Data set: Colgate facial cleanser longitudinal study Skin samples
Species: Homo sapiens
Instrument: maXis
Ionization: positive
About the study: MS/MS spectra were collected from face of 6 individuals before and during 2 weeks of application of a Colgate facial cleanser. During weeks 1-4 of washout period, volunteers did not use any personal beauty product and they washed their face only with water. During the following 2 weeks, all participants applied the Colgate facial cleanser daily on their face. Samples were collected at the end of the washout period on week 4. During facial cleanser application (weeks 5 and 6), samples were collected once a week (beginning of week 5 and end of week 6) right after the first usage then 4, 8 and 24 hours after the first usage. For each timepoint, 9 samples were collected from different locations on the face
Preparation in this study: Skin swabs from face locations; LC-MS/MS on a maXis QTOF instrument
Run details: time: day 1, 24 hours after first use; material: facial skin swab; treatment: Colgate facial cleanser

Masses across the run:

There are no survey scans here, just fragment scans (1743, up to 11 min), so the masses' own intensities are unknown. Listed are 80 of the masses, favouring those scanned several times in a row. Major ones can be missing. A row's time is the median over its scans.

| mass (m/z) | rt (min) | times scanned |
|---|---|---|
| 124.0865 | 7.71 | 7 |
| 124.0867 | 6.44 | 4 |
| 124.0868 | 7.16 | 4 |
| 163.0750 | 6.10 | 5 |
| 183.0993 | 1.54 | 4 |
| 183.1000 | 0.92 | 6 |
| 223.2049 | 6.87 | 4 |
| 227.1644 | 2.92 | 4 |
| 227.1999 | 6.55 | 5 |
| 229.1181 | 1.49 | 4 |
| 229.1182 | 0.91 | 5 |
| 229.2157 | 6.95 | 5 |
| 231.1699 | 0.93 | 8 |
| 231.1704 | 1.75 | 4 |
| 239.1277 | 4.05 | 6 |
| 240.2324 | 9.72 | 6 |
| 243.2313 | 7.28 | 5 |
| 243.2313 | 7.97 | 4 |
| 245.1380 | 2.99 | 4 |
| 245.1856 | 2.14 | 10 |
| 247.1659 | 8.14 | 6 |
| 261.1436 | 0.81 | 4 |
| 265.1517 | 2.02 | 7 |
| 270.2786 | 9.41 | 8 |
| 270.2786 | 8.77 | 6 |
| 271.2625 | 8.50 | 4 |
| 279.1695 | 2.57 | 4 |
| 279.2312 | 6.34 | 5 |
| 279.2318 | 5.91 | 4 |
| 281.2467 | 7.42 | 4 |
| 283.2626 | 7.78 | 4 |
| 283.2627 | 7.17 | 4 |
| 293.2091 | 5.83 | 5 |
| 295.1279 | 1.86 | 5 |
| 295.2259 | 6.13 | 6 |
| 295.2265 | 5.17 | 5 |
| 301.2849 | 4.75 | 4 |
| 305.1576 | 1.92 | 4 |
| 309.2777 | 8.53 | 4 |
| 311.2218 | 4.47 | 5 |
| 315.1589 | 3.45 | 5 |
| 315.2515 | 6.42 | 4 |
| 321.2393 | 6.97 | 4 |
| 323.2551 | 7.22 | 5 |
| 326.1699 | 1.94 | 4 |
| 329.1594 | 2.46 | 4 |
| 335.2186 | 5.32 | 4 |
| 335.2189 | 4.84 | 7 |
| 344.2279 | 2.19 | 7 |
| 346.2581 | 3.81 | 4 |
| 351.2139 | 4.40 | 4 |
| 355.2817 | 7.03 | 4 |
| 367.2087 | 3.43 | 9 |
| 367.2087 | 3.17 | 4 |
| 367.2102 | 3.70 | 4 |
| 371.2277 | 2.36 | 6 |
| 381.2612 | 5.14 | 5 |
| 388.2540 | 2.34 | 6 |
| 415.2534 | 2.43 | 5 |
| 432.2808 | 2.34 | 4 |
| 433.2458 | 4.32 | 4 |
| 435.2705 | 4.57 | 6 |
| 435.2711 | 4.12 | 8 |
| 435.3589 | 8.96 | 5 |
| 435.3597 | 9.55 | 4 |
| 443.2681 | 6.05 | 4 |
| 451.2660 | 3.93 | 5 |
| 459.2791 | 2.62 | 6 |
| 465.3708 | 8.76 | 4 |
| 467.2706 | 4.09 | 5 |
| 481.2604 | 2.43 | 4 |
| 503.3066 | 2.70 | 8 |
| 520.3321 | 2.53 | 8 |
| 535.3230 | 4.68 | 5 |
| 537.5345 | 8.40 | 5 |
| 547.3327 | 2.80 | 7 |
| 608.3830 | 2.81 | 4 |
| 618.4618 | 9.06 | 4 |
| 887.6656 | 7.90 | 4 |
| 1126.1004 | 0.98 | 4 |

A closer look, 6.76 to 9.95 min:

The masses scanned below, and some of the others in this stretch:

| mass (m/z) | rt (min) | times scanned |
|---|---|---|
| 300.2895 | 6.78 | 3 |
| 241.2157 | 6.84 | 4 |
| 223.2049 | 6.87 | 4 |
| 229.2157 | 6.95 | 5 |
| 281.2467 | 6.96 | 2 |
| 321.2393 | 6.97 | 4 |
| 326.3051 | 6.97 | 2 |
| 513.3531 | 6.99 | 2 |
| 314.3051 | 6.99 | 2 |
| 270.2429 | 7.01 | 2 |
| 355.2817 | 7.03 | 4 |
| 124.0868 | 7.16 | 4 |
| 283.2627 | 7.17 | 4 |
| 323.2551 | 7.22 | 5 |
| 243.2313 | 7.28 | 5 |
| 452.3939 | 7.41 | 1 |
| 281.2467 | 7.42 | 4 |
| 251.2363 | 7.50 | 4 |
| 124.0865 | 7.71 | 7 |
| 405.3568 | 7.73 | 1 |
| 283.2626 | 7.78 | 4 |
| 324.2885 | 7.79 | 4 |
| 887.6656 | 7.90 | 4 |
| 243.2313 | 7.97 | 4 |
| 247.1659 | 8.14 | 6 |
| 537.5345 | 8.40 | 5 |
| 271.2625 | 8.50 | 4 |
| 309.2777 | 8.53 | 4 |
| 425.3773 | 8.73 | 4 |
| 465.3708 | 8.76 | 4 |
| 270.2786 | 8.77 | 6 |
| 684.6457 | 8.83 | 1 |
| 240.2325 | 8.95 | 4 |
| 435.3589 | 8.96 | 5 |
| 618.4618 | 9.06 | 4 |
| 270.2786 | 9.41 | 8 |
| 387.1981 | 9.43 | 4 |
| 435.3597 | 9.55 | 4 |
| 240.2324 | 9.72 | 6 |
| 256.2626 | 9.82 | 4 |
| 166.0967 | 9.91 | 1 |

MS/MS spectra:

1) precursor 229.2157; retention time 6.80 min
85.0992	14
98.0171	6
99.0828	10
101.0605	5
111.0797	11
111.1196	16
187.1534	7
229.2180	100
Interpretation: Ion C14H29O2+, likely [M+H]+ of C14H28O2; structure open.

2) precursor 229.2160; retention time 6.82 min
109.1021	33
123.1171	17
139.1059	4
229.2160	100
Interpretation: Ion C14H29O2+, likely [M+H]+ of C14H28O2; structure open.
Chance of each structure for C14H28O2 [M+H]+:
0.15 1-(1-ethoxy-4-methylcyclohexyl)-3-methylbutan-1-ol, CCOC1(C(O)CC(C)C)CCC(C)CC1
0.03 1-(1-ethoxy-3-methylcyclohexyl)-3-methylbutan-1-ol, CCOC1(C(O)CC(C)C)CCCC(C)C1
0.82 not listed
Peak formulas, by exact mass:
229.2160 = C14H29O2+ (precursor)
123.1171 = C9H15+
109.1021 = C8H13+

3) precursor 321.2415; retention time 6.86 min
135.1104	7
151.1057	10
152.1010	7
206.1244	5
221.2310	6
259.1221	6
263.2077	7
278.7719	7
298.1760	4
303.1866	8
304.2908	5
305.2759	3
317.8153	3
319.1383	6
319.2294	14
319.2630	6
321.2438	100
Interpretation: The ion is C20H33O3+. This scan alone may not settle the call.

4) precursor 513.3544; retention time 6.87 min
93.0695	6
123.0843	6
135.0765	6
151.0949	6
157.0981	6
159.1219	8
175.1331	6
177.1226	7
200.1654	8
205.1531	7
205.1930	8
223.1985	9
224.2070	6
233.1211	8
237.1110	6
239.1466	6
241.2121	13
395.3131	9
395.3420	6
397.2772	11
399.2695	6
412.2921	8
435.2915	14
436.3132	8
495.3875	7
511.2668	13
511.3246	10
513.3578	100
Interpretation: Best ion formula, uncertain: C30H50NaO5+. This scan alone may not settle the call.

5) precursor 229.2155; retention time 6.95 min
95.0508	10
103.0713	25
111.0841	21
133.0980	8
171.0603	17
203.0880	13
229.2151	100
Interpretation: Best ion formula, uncertain: C14H29O2+. Possibly formed in the source.

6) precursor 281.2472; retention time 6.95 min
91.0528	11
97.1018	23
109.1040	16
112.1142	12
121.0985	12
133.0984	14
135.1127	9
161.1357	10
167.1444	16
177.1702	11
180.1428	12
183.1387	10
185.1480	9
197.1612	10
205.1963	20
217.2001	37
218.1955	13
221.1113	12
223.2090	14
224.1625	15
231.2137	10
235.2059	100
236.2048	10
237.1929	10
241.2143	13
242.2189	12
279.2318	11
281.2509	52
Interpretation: Mass differences fit C2H6O to 235.2059. By mass alone: 97.1018 C7H13+. No confident formula. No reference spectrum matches.

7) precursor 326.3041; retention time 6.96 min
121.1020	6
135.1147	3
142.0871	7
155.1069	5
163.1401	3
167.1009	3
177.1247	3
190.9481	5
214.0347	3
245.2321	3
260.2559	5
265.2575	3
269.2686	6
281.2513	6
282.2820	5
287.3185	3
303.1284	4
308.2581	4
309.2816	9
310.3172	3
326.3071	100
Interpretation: The ion is C20H40NO2+.

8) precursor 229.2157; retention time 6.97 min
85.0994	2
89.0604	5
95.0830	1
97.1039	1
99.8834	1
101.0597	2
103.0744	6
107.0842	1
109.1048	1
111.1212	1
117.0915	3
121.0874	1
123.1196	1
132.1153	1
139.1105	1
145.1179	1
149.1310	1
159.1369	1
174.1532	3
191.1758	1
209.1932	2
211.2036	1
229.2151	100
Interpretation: The ion is C14H29O2+. This scan alone may not settle the call.

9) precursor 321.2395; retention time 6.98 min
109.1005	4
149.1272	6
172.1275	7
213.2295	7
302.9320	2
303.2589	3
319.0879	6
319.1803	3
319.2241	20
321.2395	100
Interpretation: Best ion formula, uncertain: C20H33O3+. This scan alone may not settle the call.

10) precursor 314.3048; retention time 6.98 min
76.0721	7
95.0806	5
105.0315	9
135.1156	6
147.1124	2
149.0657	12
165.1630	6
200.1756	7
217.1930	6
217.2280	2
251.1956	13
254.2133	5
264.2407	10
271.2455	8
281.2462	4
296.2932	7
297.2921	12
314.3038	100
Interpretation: Ion C19H40NO2+, likely [M+H]+ of C19H39NO2; structure open.

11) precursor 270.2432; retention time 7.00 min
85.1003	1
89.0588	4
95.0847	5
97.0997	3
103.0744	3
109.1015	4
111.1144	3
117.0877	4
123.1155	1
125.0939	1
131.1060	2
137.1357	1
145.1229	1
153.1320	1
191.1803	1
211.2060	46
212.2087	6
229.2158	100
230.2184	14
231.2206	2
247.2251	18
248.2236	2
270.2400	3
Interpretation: Best ion formula, uncertain: C16H32NO2+.
Peak formulas, by exact mass:
270.2400 = C16H32NO2+ (precursor)
229.2158 = C14H29O2+
211.2060 = C14H27O+
95.0847 = C7H11+

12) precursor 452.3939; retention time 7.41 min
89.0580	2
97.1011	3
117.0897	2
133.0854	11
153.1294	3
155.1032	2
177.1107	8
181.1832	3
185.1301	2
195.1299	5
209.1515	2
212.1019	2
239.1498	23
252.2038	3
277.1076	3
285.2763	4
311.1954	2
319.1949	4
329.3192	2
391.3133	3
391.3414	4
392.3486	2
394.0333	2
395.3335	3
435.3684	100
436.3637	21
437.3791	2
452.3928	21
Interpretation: The ion is C24H54NO6+. Class: Organooxygen compounds.
Peak formulas, by exact mass:
452.3928 = C24H54NO6+ (precursor)
436.3637 = C23H50NO6+
435.3684 = C24H51O6+
239.1498 = C10H23O6+

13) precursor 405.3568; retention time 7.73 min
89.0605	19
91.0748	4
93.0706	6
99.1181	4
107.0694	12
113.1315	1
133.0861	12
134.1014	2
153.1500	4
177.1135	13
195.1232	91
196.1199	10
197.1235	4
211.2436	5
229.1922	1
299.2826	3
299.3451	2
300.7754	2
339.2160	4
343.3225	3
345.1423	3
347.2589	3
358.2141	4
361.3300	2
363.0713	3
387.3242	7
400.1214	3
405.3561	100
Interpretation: Ion C23H49O5+, likely [M+H]+ of C23H48O5; structure open.
Chance of each structure for C23H48O5 [M+H]+:
0.38 2-[2-[2-(2-pentadecoxyethoxy)ethoxy]ethoxy]ethanol, CCCCCCCCCCCCCCCOCCOCCOCCOCCO
0.04 CC(C)CCCC(C)CCCC(C)CCOCCOCCOCCOCCO
0.58 not listed
Peak formulas, by exact mass:
405.3561 = C23H49O5+ (precursor)
211.2436 = C15H31+
195.1232 = C8H19O5+
107.0694 = C4H11O3+
93.0706 = C7H9+
91.0748 = C4H11O2+

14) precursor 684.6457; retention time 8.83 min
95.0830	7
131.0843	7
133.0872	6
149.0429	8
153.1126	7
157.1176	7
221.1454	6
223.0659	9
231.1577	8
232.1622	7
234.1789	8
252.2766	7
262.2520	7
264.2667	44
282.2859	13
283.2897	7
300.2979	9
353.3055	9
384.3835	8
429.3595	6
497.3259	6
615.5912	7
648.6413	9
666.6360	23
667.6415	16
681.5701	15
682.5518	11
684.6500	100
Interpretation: Best ion formula, uncertain: C42H86NO5+.

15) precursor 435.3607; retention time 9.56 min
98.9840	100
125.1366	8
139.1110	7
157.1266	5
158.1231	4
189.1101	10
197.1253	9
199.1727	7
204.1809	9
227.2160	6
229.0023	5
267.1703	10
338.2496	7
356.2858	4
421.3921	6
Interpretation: The ion is C24H52O4P+. Class: Organic phosphoric acids and derivatives.
Chance of each structure for C24H51O4P [M+H]+:
0.34 Tris(2-ethylhexyl)phosphate, CCCCC(CC)COP(=O)(OCC(CC)CCCC)OCC(CC)CCCC
0.05 didodecyl hydrogen phosphate, CCCCCCCCCCCCOP(=O)(O)OCCCCCCCCCCCC
0.03 trioctyl phosphate, CCCCCCCCOP(=O)(OCCCCCCCC)OCCCCCCCC
0.58 not listed
Peak formulas, by exact mass:
267.1703 = C12H28O4P+
139.1110 = C9H15O+
98.9840 = H4O4P+

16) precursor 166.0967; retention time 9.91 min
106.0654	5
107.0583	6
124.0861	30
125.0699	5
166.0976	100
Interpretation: Ion C8H12N3O+, likely [M+H]+ of C8H11N3O; structure open.
Chance of each structure for C8H11N3O [M+H]+:
0.10 CC(=O)Nc1nc(N)ccc1C (in silico)
0.03 CC(=O)Nc1ccc(C)c(N)n1 (in silico)
0.87 not listed
Peak formulas, by exact mass:
166.0976 = C8H12N3O+ (precursor)
125.0699 = C6H9N2O+
124.0861 = C6H10N3+
106.0654 = C7H8N+

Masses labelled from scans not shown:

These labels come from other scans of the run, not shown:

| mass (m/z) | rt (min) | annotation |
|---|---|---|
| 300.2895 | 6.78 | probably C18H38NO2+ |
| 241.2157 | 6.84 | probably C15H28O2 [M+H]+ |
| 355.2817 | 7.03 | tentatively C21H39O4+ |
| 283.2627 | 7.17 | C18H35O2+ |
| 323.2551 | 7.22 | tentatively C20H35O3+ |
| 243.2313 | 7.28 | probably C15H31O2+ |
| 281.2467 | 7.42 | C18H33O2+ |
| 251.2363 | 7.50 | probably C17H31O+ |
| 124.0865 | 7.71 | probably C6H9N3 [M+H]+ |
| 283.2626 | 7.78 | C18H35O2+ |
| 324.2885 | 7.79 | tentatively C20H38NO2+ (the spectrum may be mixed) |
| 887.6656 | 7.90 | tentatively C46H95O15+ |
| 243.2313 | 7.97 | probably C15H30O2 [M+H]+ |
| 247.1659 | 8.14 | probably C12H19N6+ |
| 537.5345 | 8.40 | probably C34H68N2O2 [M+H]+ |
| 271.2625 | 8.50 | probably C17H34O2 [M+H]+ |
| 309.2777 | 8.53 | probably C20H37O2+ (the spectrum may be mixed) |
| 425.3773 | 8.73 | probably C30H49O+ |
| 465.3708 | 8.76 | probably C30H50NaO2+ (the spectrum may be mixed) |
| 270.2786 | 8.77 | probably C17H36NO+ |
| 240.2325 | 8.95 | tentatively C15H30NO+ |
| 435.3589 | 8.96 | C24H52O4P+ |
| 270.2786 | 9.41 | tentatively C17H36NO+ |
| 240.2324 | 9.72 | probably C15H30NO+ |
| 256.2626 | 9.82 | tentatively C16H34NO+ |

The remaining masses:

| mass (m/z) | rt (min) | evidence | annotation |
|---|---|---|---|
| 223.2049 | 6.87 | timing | probably [M+H-H2O]+ of the molecule that gives 241.2157 (C15H28O2) |
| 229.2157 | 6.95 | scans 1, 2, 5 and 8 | probably C14H28O2 [M+H]+ |
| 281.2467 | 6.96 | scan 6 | unknown |
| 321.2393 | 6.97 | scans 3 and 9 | probably C20H33O3+ |
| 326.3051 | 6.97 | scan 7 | probably C20H40NO2+ |
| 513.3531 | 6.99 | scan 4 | tentatively C30H50NaO5+ |
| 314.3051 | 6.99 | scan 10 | probably C19H39NO2 [M+H]+ |
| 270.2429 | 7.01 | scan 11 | tentatively C16H32NO2+ |
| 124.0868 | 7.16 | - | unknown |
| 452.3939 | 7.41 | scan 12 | C24H54NO6+ |
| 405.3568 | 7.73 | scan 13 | probably C23H48O5 [M+H]+, in a PEG-type series, so probably a contaminant |
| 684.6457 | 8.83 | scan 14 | tentatively C42H86NO5+ |
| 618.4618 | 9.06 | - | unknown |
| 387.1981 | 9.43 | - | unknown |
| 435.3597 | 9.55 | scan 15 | C24H52O4P+ |
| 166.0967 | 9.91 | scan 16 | probably C8H11N3O [M+H]+ |

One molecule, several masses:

- At 6.84 min, 2 masses probably come from one molecule, C15H28O2: 241.2157 [M+H]+ and 223.2049 [M+H-H2O]+.